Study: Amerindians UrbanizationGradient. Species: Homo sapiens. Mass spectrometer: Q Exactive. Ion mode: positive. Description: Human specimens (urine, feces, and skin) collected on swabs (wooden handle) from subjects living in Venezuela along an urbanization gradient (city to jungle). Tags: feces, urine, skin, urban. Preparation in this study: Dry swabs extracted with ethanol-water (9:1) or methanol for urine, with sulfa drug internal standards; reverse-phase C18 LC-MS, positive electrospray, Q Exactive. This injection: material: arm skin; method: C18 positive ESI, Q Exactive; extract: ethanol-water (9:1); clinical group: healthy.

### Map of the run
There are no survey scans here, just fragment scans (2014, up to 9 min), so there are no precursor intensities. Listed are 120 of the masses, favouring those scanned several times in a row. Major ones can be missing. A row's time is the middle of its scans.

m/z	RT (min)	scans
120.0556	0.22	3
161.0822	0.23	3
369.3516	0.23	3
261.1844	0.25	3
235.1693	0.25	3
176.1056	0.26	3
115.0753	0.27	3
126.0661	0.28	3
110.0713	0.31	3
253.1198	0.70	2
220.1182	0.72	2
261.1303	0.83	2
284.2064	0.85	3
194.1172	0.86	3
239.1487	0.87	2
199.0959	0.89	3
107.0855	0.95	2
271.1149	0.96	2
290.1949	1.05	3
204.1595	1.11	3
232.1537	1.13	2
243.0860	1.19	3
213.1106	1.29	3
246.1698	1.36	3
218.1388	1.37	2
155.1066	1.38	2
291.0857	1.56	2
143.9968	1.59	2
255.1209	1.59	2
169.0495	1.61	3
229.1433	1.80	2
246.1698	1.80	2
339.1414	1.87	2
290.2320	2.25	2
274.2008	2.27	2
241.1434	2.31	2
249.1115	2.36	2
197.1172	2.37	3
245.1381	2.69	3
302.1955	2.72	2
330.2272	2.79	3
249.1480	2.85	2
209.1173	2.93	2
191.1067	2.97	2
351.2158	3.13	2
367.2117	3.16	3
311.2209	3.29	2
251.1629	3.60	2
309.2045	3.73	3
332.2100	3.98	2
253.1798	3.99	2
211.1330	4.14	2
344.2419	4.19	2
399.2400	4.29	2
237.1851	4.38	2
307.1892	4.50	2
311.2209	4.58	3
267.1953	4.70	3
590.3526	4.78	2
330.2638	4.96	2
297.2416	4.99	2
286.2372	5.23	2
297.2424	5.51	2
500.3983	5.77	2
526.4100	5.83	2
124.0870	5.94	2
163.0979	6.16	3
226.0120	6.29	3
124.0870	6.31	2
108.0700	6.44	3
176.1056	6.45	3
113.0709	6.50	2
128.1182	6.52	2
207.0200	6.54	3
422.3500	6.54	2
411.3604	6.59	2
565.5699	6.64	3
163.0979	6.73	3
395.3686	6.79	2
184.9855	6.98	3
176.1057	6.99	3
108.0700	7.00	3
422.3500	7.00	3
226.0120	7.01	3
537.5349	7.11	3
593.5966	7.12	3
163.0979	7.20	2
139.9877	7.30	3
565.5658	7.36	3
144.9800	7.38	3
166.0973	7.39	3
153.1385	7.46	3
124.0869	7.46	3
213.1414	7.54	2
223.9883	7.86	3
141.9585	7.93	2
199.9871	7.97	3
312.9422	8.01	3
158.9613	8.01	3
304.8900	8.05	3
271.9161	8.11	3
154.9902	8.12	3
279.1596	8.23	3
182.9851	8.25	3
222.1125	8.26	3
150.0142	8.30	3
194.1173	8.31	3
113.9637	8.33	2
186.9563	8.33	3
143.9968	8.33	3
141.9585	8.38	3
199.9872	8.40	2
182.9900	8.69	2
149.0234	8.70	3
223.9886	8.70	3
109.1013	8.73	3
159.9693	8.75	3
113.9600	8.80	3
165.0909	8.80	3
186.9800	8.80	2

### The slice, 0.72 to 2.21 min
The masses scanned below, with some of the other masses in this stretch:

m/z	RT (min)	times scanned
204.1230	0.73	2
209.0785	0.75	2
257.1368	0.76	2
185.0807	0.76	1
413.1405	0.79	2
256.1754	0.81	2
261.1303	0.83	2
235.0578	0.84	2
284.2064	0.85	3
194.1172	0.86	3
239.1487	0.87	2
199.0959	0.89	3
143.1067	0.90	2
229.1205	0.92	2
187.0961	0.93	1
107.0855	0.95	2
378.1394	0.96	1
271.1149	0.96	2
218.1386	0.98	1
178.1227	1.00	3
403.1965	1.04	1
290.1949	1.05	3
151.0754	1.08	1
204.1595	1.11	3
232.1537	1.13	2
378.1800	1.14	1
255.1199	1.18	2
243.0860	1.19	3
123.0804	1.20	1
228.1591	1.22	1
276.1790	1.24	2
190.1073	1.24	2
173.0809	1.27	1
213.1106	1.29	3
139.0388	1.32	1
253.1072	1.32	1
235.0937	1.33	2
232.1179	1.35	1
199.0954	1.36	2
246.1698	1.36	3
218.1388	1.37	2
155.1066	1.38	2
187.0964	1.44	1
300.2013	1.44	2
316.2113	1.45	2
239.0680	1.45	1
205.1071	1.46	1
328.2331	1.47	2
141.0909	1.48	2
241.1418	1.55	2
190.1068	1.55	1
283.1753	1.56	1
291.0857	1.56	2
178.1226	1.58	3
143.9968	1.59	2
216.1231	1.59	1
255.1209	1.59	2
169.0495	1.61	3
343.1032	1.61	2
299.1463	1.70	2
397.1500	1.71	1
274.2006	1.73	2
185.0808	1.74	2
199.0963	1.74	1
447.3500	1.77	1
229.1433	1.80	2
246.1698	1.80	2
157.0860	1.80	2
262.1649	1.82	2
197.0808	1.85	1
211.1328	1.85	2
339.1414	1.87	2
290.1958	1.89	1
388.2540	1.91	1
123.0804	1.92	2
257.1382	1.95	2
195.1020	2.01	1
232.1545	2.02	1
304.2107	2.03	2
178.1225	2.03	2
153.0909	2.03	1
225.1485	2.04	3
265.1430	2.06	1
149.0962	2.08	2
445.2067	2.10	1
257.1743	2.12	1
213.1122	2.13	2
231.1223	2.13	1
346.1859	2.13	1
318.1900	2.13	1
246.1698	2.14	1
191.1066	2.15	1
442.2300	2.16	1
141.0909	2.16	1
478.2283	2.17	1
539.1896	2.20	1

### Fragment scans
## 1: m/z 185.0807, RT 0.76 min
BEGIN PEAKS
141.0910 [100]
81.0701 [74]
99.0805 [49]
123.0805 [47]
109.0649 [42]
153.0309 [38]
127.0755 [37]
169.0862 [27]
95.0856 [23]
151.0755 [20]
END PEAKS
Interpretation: The ion is C9H13O4+. (p = 0.99).
Peak assignments:
  m/z 81.0701 C6H9+
  m/z 95.0856 C7H11+ loss of C2H2O4
  m/z 99.0805 C6H11O+ loss of C3H2O3
  m/z 109.0649 C7H9O+ loss of C2H4O3
  m/z 127.0755 C7H11O2+ loss of C2H2O2
  m/z 141.0910 C8H13O2+ loss of CO2

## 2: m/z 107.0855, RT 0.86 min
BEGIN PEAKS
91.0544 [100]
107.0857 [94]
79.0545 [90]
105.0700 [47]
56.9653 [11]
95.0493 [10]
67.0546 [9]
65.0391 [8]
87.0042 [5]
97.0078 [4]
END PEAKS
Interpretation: The ion is C8H11+. (p = 1.00).
Peak assignments:
  m/z 65.0391 C5H5+ loss of C3H6
  m/z 67.0546 C5H7+ loss of C3H4
  m/z 79.0545 C6H7+ loss of C2H4
  m/z 91.0544 C7H7+ loss of CH4
  m/z 107.0857 C8H11+ (precursor)
Chance of each structure for C8H12O [M+H-H2O]+:
  0.07 2,5-dimethylcyclohexa-2,4-dien-1-ol, CC1=CC=C(C)C(O)C1
  0.06 1,5-dimethylcyclohexa-2,4-dien-1-ol, CC1=CC=CC(C)(O)C1
  0.05 1,4-dimethylcyclohexa-2,4-dien-1-ol, CC1=CCC(C)(O)C=C1
  0.82 something else

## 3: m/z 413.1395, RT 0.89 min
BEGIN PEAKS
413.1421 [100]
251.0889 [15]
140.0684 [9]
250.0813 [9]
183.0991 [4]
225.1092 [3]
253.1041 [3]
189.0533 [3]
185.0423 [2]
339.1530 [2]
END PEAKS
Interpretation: C17H26NaO10+; most likely C17H26O10 as [M+Na]+. No structure assigned. (p = 0.95).
Peak assignments:
  m/z 183.0991 C8H16NaO3+
  m/z 185.0423 C6H10NaO5+
  m/z 189.0533 C9H10NaO3+
  m/z 225.1092 C10H18NaO4+
  m/z 250.0813 C11H15NaO5+•
  m/z 251.0889 C11H16NaO5+
  m/z 253.1041 C11H18NaO5+
  m/z 413.1421 C17H26NaO10+ (precursor)
Chance of each structure for C17H26O10 [M+Na]+:
  0.48 COc1cc(CC(O)CO)cc(OC)c1OC1OC(CO)C(O)C(O)C1O
  0.52 something else

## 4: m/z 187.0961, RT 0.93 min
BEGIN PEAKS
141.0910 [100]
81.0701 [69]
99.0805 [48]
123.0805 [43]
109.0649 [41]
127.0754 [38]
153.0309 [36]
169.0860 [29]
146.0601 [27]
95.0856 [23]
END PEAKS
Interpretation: The ion is C9H15O4+. (p = 1.00).
Peak assignments:
  m/z 81.0701 C6H9+
  m/z 95.0856 C7H11+ loss of C2H4O4
  m/z 99.0805 C6H11O+ loss of C3H4O3
  m/z 109.0649 C7H9O+ loss of C2H6O3
  m/z 127.0754 C7H11O2+ loss of C2H4O2
  m/z 141.0910 C8H13O2+ loss of CH2O2
  m/z 169.0860 C9H13O3+ loss of H2O

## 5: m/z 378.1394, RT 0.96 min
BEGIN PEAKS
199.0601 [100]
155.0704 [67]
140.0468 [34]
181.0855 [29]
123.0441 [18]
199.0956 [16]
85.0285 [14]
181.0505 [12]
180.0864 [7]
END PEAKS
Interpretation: [M+NH4]+ of C15H20O10: Glucosyringic acid, COc1cc(C(=O)O)cc(OC)c1OC1OC(CO)C(O)C(O)C1O, or an isomer much like it. (p = 0.94). Class: Tannins.
Peak assignments:
  m/z 85.0285 C4H5O2+
  m/z 123.0441 C7H7O2+
  m/z 140.0468 C7H8O3+•
  m/z 155.0704 C8H11O3+
  m/z 180.0864 C6H14NO5+
  m/z 181.0505 C9H9O4+
  m/z 181.0855 C10H13O3+
  m/z 199.0601 C9H11O5+
  m/z 199.0956 C10H15O4+
Chance of each structure for C15H20O10 [M+NH4]+:
  0.35 Glucosyringic acid, COc1cc(C(=O)O)cc(OC)c1OC1OC(CO)C(O)C(O)C1O
  0.18 Benzoic acid + 1O, 2MeO, O-Hex, COc1cc(C(=O)OC2OC(CO)C(O)C(O)C2O)cc(OC)c1O
  0.47 something else

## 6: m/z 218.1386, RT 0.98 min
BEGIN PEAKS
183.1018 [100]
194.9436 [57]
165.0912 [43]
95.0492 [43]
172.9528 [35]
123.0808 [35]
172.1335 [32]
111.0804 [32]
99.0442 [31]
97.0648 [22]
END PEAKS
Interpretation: The ion is C10H20NO4+. (p = 1.00).
Peak assignments:
  m/z 95.0492 C6H7O+
  m/z 97.0648 C6H9O+
  m/z 99.0442 C5H7O2+
  m/z 111.0804 C7H11O+
  m/z 165.0912 C10H13O2+ loss of 2 H2O + NH3
  m/z 172.1335 C9H18NO2+ loss of CH2O2
  m/z 183.1018 C10H15O3+ loss of H2O + NH3

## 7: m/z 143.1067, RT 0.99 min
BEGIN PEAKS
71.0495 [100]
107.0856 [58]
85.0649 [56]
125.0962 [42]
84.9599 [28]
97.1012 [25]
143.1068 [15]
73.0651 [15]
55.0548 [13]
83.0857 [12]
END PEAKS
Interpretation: The ion is C8H15O2+. (p = 1.00).
Peak assignments:
  m/z 55.0548 C4H7+ loss of C4H8O2
  m/z 71.0495 C4H7O+ loss of C4H8O
  m/z 73.0651 C4H9O+ loss of C4H6O
  m/z 83.0857 C6H11+ loss of C2H4O2
  m/z 85.0649 C5H9O+ loss of C3H6O
  m/z 97.1012 C7H13+ loss of CH2O2
  m/z 107.0856 C8H11+ loss of 2 H2O
  m/z 143.1068 C8H15O2+ (precursor)

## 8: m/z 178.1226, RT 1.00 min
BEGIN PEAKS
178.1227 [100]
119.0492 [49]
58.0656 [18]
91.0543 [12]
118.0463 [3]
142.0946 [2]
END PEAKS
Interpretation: The ion is C11H16NO+. (p = 1.00).
Peak assignments:
  m/z 58.0656 C3H8N+
  m/z 91.0543 C7H7+ loss of C4H9NO
  m/z 119.0492 C8H7O+ loss of C3H9N
  m/z 178.1227 C11H16NO+ (precursor)
Chance of each structure for C11H16NO [M]+:
  0.30 (3-formylphenyl)methyl-trimethylazanium, C[N+](C)(C)Cc1cccc(C=O)c1
  0.27 (2-formylphenyl)methyl-trimethylazanium, C[N+](C)(C)Cc1ccccc1C=O
  0.16 trimethyl(phenacyl)azanium, C[N+](C)(C)CC(=O)c1ccccc1
  0.04 (4-formylphenyl)methyl-trimethylazanium, C[N+](C)(C)Cc1ccc(C=O)cc1
  0.23 something else

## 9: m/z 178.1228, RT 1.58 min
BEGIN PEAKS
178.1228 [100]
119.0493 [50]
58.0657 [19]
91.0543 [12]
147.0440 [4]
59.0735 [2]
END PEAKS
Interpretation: The ion is C11H16NO+. (p = 1.00).
Peak assignments:
  m/z 58.0657 C3H8N+
  m/z 91.0543 C7H7+ loss of C4H9NO
  m/z 119.0493 C8H7O+ loss of C3H9N
  m/z 178.1228 C11H16NO+ (precursor)
Chance of each structure for C11H16NO [M]+:
  0.16 (2-formylphenyl)methyl-trimethylazanium, C[N+](C)(C)Cc1ccccc1C=O
  0.09 trimethyl(phenacyl)azanium, C[N+](C)(C)CC(=O)c1ccccc1
  0.06 (3-formylphenyl)methyl-trimethylazanium, C[N+](C)(C)Cc1cccc(C=O)c1
  0.69 something else

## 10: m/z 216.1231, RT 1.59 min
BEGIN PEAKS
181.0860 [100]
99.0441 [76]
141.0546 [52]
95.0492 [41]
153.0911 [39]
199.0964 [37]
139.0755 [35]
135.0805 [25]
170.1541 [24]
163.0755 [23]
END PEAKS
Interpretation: C10H18NO4+; most likely C10H14O4 as [M+NH4]+. No structure assigned. (p = 0.99).
Peak assignments:
  m/z 95.0492 C6H7O+
  m/z 99.0441 C5H7O2+
  m/z 139.0755 C8H11O2+ loss of C2H7NO2
  m/z 141.0546 C7H9O3+ loss of C3H9NO
  m/z 153.0911 C9H13O2+ loss of CH5NO2
  m/z 163.0755 C10H11O2+ loss of 2 H2O + NH3
  m/z 181.0860 C10H13O3+ loss of H2O + NH3
  m/z 199.0964 C10H15O4+ loss of NH3
Chance of each structure for C10H14O4 [M+NH4]+:
  0.20 1-(2-methyl-5-oxooxolan-2-yl)pentane-1,4-dione, CC(=O)CCC(=O)C1(C)CCC(=O)O1
  0.80 something else

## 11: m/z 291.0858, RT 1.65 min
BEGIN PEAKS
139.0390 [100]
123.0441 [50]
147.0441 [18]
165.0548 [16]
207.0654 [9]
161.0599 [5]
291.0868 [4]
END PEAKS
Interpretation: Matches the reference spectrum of epicatechin. Formula C15H14O6, ion [M+H]+, structure Oc1cc(O)c2c(c1)OC(c1ccc(O)c(O)c1)C(O)C2. Ambiguous: 3`,4,4`,5,7-Pentahydroxyflavan (Oc1cc(O)c2c(c1)OC(c1ccc(O)c(O)c1)CC2O) fits too. Belongs to Phenylpropanoids and polyketides / Flavonoids.
Peak assignments:
  m/z 123.0441 C7H7O2+
  m/z 139.0390 C7H7O3+
  m/z 147.0441 C9H7O2+
  m/z 161.0599 C10H9O2+
  m/z 165.0548 C9H9O3+
  m/z 207.0654 C11H11O4+ loss of C4H4O2
  m/z 291.0868 C15H15O6+ (precursor)

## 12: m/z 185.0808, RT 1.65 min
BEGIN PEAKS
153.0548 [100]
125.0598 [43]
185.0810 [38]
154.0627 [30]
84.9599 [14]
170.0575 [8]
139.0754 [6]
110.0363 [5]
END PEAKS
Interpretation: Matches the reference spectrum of 3,4,5-Trimethoxyphenol. Formula C9H12O4, ion [M+H]+, structure COc1cc(O)cc(OC)c1OC. Regioisomers cannot be ruled out by MS2. (Benzenoids / Phenols).
Peak assignments:
  m/z 125.0598 C7H9O2+ loss of C2H4O2
  m/z 153.0548 C8H9O3+ loss of CH4O
  m/z 154.0627 C8H10O3+•
  m/z 185.0810 C9H13O4+ (precursor)

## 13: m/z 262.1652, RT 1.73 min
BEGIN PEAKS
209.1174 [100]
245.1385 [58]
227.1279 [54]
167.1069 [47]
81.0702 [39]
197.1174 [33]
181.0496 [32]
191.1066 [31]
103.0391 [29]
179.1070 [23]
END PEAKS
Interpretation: C12H24NO5+; most likely C12H20O5 as [M+NH4]+. No structure assigned. (p = 0.96).
Peak assignments:
  m/z 81.0702 C6H9+
  m/z 103.0391 C4H7O3+
  m/z 167.1069 C10H15O2+
  m/z 179.1070 C11H15O2+
  m/z 191.1066 C12H15O2+
  m/z 197.1174 C11H17O3+
  m/z 209.1174 C12H17O3+ loss of 2 H2O + NH3
  m/z 227.1279 C12H19O4+ loss of H2O + NH3
  m/z 245.1385 C12H21O5+ loss of NH3

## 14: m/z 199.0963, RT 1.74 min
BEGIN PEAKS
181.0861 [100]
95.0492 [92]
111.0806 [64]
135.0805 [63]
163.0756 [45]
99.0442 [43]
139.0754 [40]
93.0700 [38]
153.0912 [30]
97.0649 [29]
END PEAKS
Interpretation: The ion is C10H15O4+. (p = 1.00).
Peak assignments:
  m/z 93.0700 C7H9+
  m/z 95.0492 C6H7O+
  m/z 97.0649 C6H9O+
  m/z 99.0442 C5H7O2+
  m/z 111.0806 C7H11O+ loss of C3H4O3
  m/z 139.0754 C8H11O2+ loss of C2H4O2
  m/z 153.0912 C9H13O2+ loss of CH2O2
  m/z 163.0756 C10H11O2+ loss of 2 H2O
  m/z 181.0861 C10H13O3+ loss of H2O

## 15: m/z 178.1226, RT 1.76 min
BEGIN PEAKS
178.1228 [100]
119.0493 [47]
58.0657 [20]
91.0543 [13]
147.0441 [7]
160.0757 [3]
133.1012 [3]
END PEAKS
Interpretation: The ion is C11H16NO+. (p = 1.00).
Peak assignments:
  m/z 58.0657 C3H8N+
  m/z 91.0543 C7H7+ loss of C4H9NO
  m/z 119.0493 C8H7O+ loss of C3H9N
  m/z 178.1228 C11H16NO+ (precursor)
Chance of each structure for C11H16NO [M]+:
  0.16 (2-formylphenyl)methyl-trimethylazanium, C[N+](C)(C)Cc1ccccc1C=O
  0.09 trimethyl(phenacyl)azanium, C[N+](C)(C)CC(=O)c1ccccc1
  0.06 (3-formylphenyl)methyl-trimethylazanium, C[N+](C)(C)Cc1cccc(C=O)c1
  0.69 something else

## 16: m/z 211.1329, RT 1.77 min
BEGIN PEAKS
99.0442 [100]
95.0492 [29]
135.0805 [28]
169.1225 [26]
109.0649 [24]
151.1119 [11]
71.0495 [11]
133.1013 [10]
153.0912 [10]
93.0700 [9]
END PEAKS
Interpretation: The ion is C12H19O3+. (p = 1.00).
Peak assignments:
  m/z 71.0495 C4H7O+
  m/z 93.0700 C7H9+
  m/z 95.0492 C6H7O+
  m/z 99.0442 C5H7O2+
  m/z 109.0649 C7H9O+
  m/z 151.1119 C10H15O+ loss of C2H4O2
  m/z 153.0912 C9H13O2+ loss of C3H6O
  m/z 169.1225 C10H17O2+ loss of C2H2O

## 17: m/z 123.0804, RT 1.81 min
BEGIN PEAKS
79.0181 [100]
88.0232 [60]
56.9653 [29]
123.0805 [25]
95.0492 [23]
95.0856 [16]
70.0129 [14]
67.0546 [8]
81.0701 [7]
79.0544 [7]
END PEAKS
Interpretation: C8H11O+; most likely C8H10O as [M+H]+. No structure assigned. (p = 0.97).
Peak assignments:
  m/z 67.0546 C5H7+ loss of C3H4O
  m/z 79.0181 C5H3O+ loss of C3H8
  m/z 79.0544 C6H7+ loss of C2H4O
  m/z 81.0701 C6H9+ loss of C2H2O
  m/z 95.0492 C6H7O+ loss of C2H4
  m/z 95.0856 C7H11+ loss of CO

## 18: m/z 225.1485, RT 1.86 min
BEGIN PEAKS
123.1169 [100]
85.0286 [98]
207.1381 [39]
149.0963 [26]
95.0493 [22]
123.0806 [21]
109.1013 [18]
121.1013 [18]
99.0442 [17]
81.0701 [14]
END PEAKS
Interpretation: The ion is C13H21O3+. (p = 1.00).
Peak assignments:
  m/z 81.0701 C6H9+
  m/z 85.0286 C4H5O2+
  m/z 95.0493 C6H7O+
  m/z 99.0442 C5H7O2+
  m/z 109.1013 C8H13+
  m/z 123.1169 C9H15+
  m/z 149.0963 C10H13O+ loss of C3H8O2
  m/z 207.1381 C13H19O2+ loss of H2O

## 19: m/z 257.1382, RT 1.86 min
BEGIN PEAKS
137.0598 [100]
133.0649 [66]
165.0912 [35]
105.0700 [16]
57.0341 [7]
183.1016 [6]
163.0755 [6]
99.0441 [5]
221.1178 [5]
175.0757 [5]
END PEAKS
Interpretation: The ion is C13H21O5+. (p = 0.99).
Peak assignments:
  m/z 57.0341 C3H5O+
  m/z 99.0441 C5H7O2+
  m/z 105.0700 C8H9+
  m/z 133.0649 C9H9O+
  m/z 137.0598 C8H9O2+
  m/z 163.0755 C10H11O2+
  m/z 165.0912 C10H13O2+ loss of C3H8O3
  m/z 175.0757 C11H11O2+
  m/z 183.1016 C10H15O3+ loss of C3H6O2
  m/z 221.1178 C13H17O3+ loss of 2 H2O

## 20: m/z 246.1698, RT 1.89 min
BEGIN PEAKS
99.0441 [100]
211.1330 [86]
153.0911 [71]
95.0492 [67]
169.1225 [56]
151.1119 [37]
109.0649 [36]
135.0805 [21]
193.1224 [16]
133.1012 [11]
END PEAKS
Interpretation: The ion is C12H24NO4+. (p = 1.00).
Peak assignments:
  m/z 95.0492 C6H7O+
  m/z 99.0441 C5H7O2+
  m/z 109.0649 C7H9O+
  m/z 151.1119 C10H15O+
  m/z 153.0911 C9H13O2+
  m/z 169.1225 C10H17O2+ loss of C2H7NO2
  m/z 193.1224 C12H17O2+ loss of 2 H2O + NH3
  m/z 211.1330 C12H19O3+ loss of H2O + NH3

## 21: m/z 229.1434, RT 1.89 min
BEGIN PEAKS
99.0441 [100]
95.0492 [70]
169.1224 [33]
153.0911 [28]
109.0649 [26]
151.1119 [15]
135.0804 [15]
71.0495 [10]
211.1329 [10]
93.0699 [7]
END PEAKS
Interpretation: C12H21O4+; most likely C12H20O4 as [M+H]+. No structure assigned. (p = 0.96).
Peak assignments:
  m/z 71.0495 C4H7O+
  m/z 93.0699 C7H9+
  m/z 95.0492 C6H7O+
  m/z 99.0441 C5H7O2+
  m/z 109.0649 C7H9O+
  m/z 151.1119 C10H15O+ loss of C2H6O3
  m/z 153.0911 C9H13O2+ loss of C3H8O2
  m/z 169.1224 C10H17O2+ loss of C2H4O2
  m/z 211.1329 C12H19O3+ loss of H2O

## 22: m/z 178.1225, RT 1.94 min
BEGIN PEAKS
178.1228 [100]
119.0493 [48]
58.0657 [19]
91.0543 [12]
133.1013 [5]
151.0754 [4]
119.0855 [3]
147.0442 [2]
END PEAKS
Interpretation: The ion is C11H16NO+. (p = 1.00).
Peak assignments:
  m/z 58.0657 C3H8N+
  m/z 91.0543 C7H7+ loss of C4H9NO
  m/z 119.0493 C8H7O+ loss of C3H9N
  m/z 119.0855 C9H11+ loss of C2H5NO
  m/z 178.1228 C11H16NO+ (precursor)
Chance of each structure for C11H16NO [M]+:
  0.16 (2-formylphenyl)methyl-trimethylazanium, C[N+](C)(C)Cc1ccccc1C=O
  0.09 trimethyl(phenacyl)azanium, C[N+](C)(C)CC(=O)c1ccccc1
  0.06 (3-formylphenyl)methyl-trimethylazanium, C[N+](C)(C)Cc1cccc(C=O)c1
  0.69 something else

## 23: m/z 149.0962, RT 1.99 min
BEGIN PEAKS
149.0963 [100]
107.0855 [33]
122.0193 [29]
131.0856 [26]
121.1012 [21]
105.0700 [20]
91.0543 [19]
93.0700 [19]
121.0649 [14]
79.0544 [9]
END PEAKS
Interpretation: The ion is C10H13O+. (p = 1.00).
Peak assignments:
  m/z 79.0544 C6H7+ loss of C4H6O
  m/z 91.0543 C7H7+ loss of C3H6O
  m/z 93.0700 C7H9+ loss of C3H4O
  m/z 105.0700 C8H9+ loss of C2H4O
  m/z 107.0855 C8H11+ loss of C2H2O
  m/z 121.0649 C8H9O+ loss of C2H4
  m/z 131.0856 C10H11+ loss of H2O
  m/z 149.0963 C10H13O+ (precursor)

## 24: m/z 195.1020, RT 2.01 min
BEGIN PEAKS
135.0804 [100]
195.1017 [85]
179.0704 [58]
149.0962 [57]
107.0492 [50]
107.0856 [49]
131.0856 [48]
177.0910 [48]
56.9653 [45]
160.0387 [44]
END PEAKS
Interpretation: The ion is C11H15O3+. (p = 1.00).
Peak assignments:
  m/z 107.0492 C7H7O+ loss of C4H8O2
  m/z 107.0856 C8H11+ loss of C3H4O3
  m/z 131.0856 C10H11+ loss of CH2O2 + H2O
  m/z 149.0962 C10H13O+ loss of CH2O2
  m/z 177.0910 C11H13O2+ loss of H2O
  m/z 179.0704 C10H11O3+ loss of CH4
  m/z 195.1017 C11H15O3+ (precursor)

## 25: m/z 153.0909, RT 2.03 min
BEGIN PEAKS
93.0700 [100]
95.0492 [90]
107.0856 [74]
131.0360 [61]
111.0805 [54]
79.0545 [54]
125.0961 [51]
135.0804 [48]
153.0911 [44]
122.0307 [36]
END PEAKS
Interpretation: The ion is C9H13O2+. (p = 0.97).
Peak assignments:
  m/z 79.0545 C6H7+ loss of C3H6O2
  m/z 93.0700 C7H9+ loss of C2H4O2
  m/z 95.0492 C6H7O+ loss of C3H6O
  m/z 107.0856 C8H11+ loss of CH2O2
  m/z 111.0805 C7H11O+ loss of C2H2O
  m/z 153.0911 C9H13O2+ (precursor)

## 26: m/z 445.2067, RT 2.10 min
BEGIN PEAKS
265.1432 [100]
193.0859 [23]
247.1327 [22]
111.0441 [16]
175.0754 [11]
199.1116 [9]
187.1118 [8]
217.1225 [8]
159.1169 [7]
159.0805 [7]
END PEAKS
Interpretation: [M+H]+ of C21H32O10; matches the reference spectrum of CC(C=CC1(O)C2(C)COC1(C)CC(OC1OC(CO)C(O)C(O)C1O)C2)=CC(=O)O. No standard was run, so an isomer is possible. Class: Prenol lipids.
Peak assignments:
  m/z 111.0441 C6H7O2+
  m/z 159.0805 C11H11O+
  m/z 159.1169 C12H15+
  m/z 175.0754 C11H11O2+
  m/z 187.1118 C13H15O+
  m/z 193.0859 C11H13O3+
  m/z 199.1116 C14H15O+
  m/z 217.1225 C14H17O2+
  m/z 247.1327 C15H19O3+
  m/z 265.1432 C15H21O4+

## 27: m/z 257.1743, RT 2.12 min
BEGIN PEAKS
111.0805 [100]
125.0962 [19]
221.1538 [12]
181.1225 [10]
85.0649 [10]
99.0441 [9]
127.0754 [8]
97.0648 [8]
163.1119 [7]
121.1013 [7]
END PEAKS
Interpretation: The ion is C14H25O4+. (p = 0.99).
Peak assignments:
  m/z 85.0649 C5H9O+
  m/z 97.0648 C6H9O+
  m/z 99.0441 C5H7O2+
  m/z 111.0805 C7H11O+
  m/z 127.0754 C7H11O2+
  m/z 163.1119 C11H15O+
  m/z 181.1225 C11H17O2+ loss of C3H8O2
  m/z 221.1538 C14H21O2+ loss of 2 H2O

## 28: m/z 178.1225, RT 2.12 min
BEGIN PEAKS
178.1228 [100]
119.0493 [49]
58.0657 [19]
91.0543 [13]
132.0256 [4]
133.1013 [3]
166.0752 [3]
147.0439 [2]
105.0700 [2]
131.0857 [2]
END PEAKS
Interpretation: The ion is C11H16NO+. (p = 1.00).
Peak assignments:
  m/z 58.0657 C3H8N+
  m/z 91.0543 C7H7+ loss of C4H9NO
  m/z 105.0700 C8H9+ loss of C3H7NO
  m/z 119.0493 C8H7O+ loss of C3H9N
  m/z 131.0857 C10H11+ loss of CH5NO
  m/z 178.1228 C11H16NO+ (precursor)
Chance of each structure for C11H16NO [M]+:
  0.16 (2-formylphenyl)methyl-trimethylazanium, C[N+](C)(C)Cc1ccccc1C=O
  0.09 trimethyl(phenacyl)azanium, C[N+](C)(C)CC(=O)c1ccccc1
  0.06 (3-formylphenyl)methyl-trimethylazanium, C[N+](C)(C)Cc1cccc(C=O)c1
  0.69 something else

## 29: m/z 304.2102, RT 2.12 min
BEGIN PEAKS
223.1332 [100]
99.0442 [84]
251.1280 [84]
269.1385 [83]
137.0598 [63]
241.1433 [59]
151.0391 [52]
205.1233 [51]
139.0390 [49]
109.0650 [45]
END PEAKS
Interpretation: The ion is C15H30NO5+. This ion alone may not settle the call. (p = 0.92).
Peak assignments:
  m/z 99.0442 C5H7O2+
  m/z 109.0650 C7H9O+
  m/z 137.0598 C8H9O2+
  m/z 139.0390 C7H7O3+
  m/z 151.0391 C8H7O3+
  m/z 205.1233 C13H17O2+
  m/z 223.1332 C13H19O3+
  m/z 241.1433 C13H21O4+

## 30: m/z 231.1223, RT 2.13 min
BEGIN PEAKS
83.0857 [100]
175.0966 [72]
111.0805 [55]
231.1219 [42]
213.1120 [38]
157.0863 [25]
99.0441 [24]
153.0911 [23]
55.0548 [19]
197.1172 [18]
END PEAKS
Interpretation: C11H19O5+; most likely C11H18O5 as [M+H]+. No structure assigned. (p = 0.86).
Peak assignments:
  m/z 55.0548 C4H7+
  m/z 83.0857 C6H11+
  m/z 99.0441 C5H7O2+
  m/z 111.0805 C7H11O+
  m/z 153.0911 C9H13O2+ loss of C2H6O3
  m/z 157.0863 C8H13O3+ loss of C3H6O2
  m/z 175.0966 C8H15O4+ loss of C3H4O
  m/z 213.1120 C11H17O4+ loss of H2O
  m/z 231.1219 C11H19O5+ (precursor)
Chance of each structure for C11H18O5 [M+H]+:
  0.28 8-(oxiran-2-ylmethoxy)-8-oxooctanoic acid, O=C(O)CCCCCCC(=O)OCC1CO1
  0.72 something else

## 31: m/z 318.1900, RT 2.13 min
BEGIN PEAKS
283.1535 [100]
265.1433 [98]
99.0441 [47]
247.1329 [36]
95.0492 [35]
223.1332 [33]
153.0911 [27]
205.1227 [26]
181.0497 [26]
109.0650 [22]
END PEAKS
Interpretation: C15H28NO6+; most likely C15H24O6 as [M+NH4]+. No structure assigned. (p = 0.95).
Peak assignments:
  m/z 95.0492 C6H7O+
  m/z 99.0441 C5H7O2+
  m/z 109.0650 C7H9O+
  m/z 153.0911 C9H13O2+
  m/z 205.1227 C13H17O2+
  m/z 223.1332 C13H19O3+
  m/z 247.1329 C15H19O3+
  m/z 265.1433 C15H21O4+ loss of 2 H2O + NH3
  m/z 283.1535 C15H23O5+ loss of H2O + NH3

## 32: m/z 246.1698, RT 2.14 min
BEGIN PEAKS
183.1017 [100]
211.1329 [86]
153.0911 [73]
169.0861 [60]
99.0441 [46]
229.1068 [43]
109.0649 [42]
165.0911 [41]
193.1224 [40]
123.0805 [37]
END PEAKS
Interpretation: C12H24NO4+; most likely C12H20O4 as [M+NH4]+. No structure assigned. (p = 0.96).
Peak assignments:
  m/z 99.0441 C5H7O2+
  m/z 109.0649 C7H9O+
  m/z 153.0911 C9H13O2+
  m/z 165.0911 C10H13O2+
  m/z 169.0861 C9H13O3+
  m/z 183.1017 C10H15O3+
  m/z 193.1224 C12H17O2+ loss of 2 H2O + NH3
  m/z 211.1329 C12H19O3+ loss of H2O + NH3

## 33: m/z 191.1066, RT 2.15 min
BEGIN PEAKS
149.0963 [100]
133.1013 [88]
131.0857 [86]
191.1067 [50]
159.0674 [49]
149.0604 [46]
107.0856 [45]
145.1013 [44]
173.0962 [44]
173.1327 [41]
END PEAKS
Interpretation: The ion is C12H15O2+. (p = 0.99).
Peak assignments:
  m/z 107.0856 C8H11+ loss of C4H4O2
  m/z 131.0857 C10H11+ loss of C2H4O2
  m/z 145.1013 C11H13+ loss of CH2O2
  m/z 149.0604 C9H9O2+ loss of C3H6
  m/z 149.0963 C10H13O+ loss of C2H2O
  m/z 173.0962 C12H13O+ loss of H2O
  m/z 191.1067 C12H15O2+ (precursor)

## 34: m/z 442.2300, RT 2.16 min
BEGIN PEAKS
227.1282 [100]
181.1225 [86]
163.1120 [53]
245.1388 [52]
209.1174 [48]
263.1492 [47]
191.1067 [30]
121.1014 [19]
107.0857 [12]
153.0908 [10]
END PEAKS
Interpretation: C18H36NO11+; most likely C18H32O11 as [M+NH4]+. No structure assigned. (p = 0.98).
Peak assignments:
  m/z 107.0857 C8H11+
  m/z 153.0908 C9H13O2+
  m/z 163.1120 C11H15O+
  m/z 181.1225 C11H17O2+
  m/z 191.1067 C12H15O2+
  m/z 209.1174 C12H17O3+
  m/z 227.1282 C12H19O4+
  m/z 245.1388 C12H21O5+
  m/z 263.1492 C12H23O6+

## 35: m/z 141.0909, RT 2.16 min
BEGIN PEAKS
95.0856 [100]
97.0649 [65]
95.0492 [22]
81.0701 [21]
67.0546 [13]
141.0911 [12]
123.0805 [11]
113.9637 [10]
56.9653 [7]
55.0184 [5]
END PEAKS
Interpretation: The ion is C8H13O2+. (p = 1.00).
Peak assignments:
  m/z 55.0184 C3H3O+ loss of C5H10O
  m/z 67.0546 C5H7+ loss of C3H6O2
  m/z 81.0701 C6H9+ loss of C2H4O2
  m/z 95.0492 C6H7O+ loss of C2H6O
  m/z 95.0856 C7H11+ loss of CH2O2
  m/z 97.0649 C6H9O+ loss of C2H4O
  m/z 141.0911 C8H13O2+ (precursor)

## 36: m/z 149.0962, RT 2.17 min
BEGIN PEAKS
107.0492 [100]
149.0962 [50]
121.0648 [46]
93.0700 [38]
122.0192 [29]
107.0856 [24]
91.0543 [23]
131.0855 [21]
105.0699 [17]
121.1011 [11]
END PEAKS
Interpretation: The ion is C10H13O+. (p = 1.00).
Peak assignments:
  m/z 91.0543 C7H7+ loss of C3H6O
  m/z 93.0700 C7H9+ loss of C3H4O
  m/z 105.0699 C8H9+ loss of C2H4O
  m/z 107.0492 C7H7O+ loss of C3H6
  m/z 107.0856 C8H11+ loss of C2H2O
  m/z 121.0648 C8H9O+ loss of C2H4
  m/z 131.0855 C10H11+ loss of H2O
  m/z 149.0962 C10H13O+ (precursor)

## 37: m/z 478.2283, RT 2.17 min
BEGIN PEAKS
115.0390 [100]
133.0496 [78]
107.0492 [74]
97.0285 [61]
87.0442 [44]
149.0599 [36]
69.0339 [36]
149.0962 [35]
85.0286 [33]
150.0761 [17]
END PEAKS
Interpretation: [M+NH4]+ of C21H32O11; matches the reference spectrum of CC(CCc1ccc(O)cc1)OC1OC(COC2OCC(O)(CO)C2O)C(O)C(O)C1O. A positional isomer or stereoisomer could give the same spectrum. Belongs to Fatty Acyls.
Peak assignments:
  m/z 69.0339 C4H5O+
  m/z 85.0286 C4H5O2+
  m/z 87.0442 C4H7O2+
  m/z 97.0285 C5H5O2+
  m/z 107.0492 C7H7O+
  m/z 115.0390 C5H7O3+
  m/z 133.0496 C5H9O4+
  m/z 149.0599 C9H9O2+
  m/z 149.0962 C10H13O+
  m/z 150.0761 C5H12NO4+

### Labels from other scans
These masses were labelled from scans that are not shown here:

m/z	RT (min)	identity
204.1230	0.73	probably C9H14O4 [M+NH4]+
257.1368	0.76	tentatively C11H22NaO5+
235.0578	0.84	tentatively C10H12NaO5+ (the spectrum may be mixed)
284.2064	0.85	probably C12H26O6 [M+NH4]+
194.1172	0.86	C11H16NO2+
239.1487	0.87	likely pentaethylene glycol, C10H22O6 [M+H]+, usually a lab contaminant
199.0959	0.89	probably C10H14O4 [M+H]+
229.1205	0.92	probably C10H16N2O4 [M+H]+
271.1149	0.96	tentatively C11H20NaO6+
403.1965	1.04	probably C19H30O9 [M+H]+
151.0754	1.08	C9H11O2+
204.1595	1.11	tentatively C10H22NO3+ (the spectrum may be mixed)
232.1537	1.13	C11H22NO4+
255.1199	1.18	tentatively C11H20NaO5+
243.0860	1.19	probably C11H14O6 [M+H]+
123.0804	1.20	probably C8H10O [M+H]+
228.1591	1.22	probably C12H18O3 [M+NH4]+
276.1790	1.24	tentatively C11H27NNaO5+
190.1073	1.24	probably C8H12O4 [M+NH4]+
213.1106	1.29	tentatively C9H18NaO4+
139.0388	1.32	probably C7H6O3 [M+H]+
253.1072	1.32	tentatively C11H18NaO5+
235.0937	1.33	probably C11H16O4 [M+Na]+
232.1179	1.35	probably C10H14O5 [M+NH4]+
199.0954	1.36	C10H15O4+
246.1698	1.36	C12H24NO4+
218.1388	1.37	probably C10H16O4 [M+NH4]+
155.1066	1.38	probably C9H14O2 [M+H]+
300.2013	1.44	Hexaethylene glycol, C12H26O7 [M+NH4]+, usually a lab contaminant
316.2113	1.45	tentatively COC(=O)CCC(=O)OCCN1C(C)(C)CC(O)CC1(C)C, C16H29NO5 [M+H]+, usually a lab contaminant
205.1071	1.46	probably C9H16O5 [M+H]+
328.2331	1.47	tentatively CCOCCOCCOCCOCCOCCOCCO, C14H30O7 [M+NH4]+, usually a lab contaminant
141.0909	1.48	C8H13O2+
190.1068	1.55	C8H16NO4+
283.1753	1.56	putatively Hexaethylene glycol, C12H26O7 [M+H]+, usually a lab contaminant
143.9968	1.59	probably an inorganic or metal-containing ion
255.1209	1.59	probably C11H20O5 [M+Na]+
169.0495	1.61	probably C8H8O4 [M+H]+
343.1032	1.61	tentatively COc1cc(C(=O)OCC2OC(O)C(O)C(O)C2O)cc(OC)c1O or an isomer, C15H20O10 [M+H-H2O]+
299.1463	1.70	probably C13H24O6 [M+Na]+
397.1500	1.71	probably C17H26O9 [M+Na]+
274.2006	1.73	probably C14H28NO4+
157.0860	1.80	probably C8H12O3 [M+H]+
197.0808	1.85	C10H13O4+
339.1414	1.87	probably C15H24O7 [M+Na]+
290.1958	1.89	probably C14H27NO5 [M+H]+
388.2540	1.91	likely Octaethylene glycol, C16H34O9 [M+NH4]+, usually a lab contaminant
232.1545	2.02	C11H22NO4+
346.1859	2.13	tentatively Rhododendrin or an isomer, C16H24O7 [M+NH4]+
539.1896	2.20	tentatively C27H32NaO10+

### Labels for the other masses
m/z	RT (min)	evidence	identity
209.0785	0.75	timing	probably [M+Na]+ of the molecule that gives 204.1230 (C9H14O4)
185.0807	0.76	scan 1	C9H13O4+
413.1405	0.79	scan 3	probably C17H26O10 [M+Na]+
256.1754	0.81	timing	probably [M+NH4]+ of the molecule that gives 239.1487 (likely pentaethylene glycol), usually a lab contaminant
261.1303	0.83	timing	probably [M+Na]+ of the molecule that gives 239.1487 (likely pentaethylene glycol), usually a lab contaminant
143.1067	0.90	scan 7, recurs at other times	C8H15O2+ (perhaps background, or a peak's tail)
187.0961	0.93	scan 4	C9H15O4+
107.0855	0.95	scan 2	C8H11+
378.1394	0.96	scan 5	Glucosyringic acid or an isomer, C15H20O10 [M+NH4]+
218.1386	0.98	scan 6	C10H20NO4+
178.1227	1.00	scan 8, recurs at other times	C11H16NO+ (perhaps background, or a peak's tail)
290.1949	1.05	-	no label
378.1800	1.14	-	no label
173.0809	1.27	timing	probably [M+H]+ of the molecule that gives 190.1073 (C8H12O4)
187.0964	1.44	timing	probably [M+H-H2O]+ of the molecule that gives 205.1071 (C9H16O5)
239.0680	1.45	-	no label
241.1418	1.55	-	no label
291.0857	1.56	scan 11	putatively epicatechin or an isomer, C15H14O6 [M+H]+
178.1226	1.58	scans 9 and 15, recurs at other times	C11H16NO+ (perhaps background, or a peak's tail)
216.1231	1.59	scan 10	probably C10H14O4 [M+NH4]+
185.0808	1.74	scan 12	putatively 3,4,5-Trimethoxyphenol, C9H12O4 [M+H]+
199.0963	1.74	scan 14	C10H15O4+
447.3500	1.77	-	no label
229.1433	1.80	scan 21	probably C12H20O4 [M+H]+
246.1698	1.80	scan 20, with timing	probably [M+NH4]+ of the molecule that gives 229.1433 (C12H20O4)
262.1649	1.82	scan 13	probably C12H20O5 [M+NH4]+
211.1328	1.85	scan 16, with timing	probably [M+H-H2O]+ of the molecule that gives 229.1433 (C12H20O4)
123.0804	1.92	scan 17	probably C8H10O [M+H]+
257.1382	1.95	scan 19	C13H21O5+
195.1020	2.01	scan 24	C11H15O3+
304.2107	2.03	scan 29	probably C15H30NO5+
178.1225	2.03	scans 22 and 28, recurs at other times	C11H16NO+ (perhaps background, or a peak's tail)
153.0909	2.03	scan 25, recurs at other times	C9H13O2+ (perhaps background, or a peak's tail)
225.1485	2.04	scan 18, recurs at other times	C13H21O3+ (perhaps background, or a peak's tail)
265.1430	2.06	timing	probably [M+H-2H2O]+ of the molecule that gives 318.1900 (C15H24O6)
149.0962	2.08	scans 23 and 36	C10H13O+
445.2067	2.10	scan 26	putatively CC(C=CC1(O)C2(C)COC1(C)CC(OC1OC(CO)C(O)C(O)C1O)C2)=CC(=O)O or an isomer, C21H32O10 [M+H]+
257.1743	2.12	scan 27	C14H25O4+
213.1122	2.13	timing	probably [M+H-H2O]+ of the molecule that gives 231.1223 (C11H18O5)
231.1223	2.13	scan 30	probably C11H18O5 [M+H]+
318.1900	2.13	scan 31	probably C15H24O6 [M+NH4]+
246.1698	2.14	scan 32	probably C12H20O4 [M+NH4]+
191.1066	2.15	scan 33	C12H15O2+
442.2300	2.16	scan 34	probably C18H32O11 [M+NH4]+
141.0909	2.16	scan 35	C8H13O2+
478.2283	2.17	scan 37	putatively CC(CCc1ccc(O)cc1)OC1OC(COC2OCC(O)(CO)C2O)C(O)C(O)C1O or an isomer, C21H32O11 [M+NH4]+

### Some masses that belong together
- At 0.73 min, 2 masses probably come from one molecule, C9H14O4: 204.1230 [M+NH4]+ and 209.0785 [M+Na]+.
- At 0.87 min, 3 masses probably come from one molecule, likely pentaethylene glycol (C10H22O6), usually a lab contaminant: 239.1487 [M+H]+, 261.1303 [M+Na]+ and 256.1754 [M+NH4]+.
- At 1.24 min, 2 masses probably come from one molecule, C8H12O4: 190.1073 [M+NH4]+ and 173.0809 [M+H]+.
- At 1.46 min, 2 masses probably come from one molecule, C9H16O5: 205.1071 [M+H]+ and 187.0964 [M+H-H2O]+.
- At 1.80 min, 3 masses probably come from one molecule, C12H20O4: 229.1433 [M+H]+, 246.1698 [M+NH4]+ and 211.1328 [M+H-H2O]+.
- At 2.13 min, 2 masses probably come from one molecule, C11H18O5: 231.1223 [M+H]+ and 213.1122 [M+H-H2O]+.
- At 2.13 min, 2 masses probably come from one molecule, C15H24O6: 318.1900 [M+NH4]+ and 265.1430 [M+H-2H2O]+.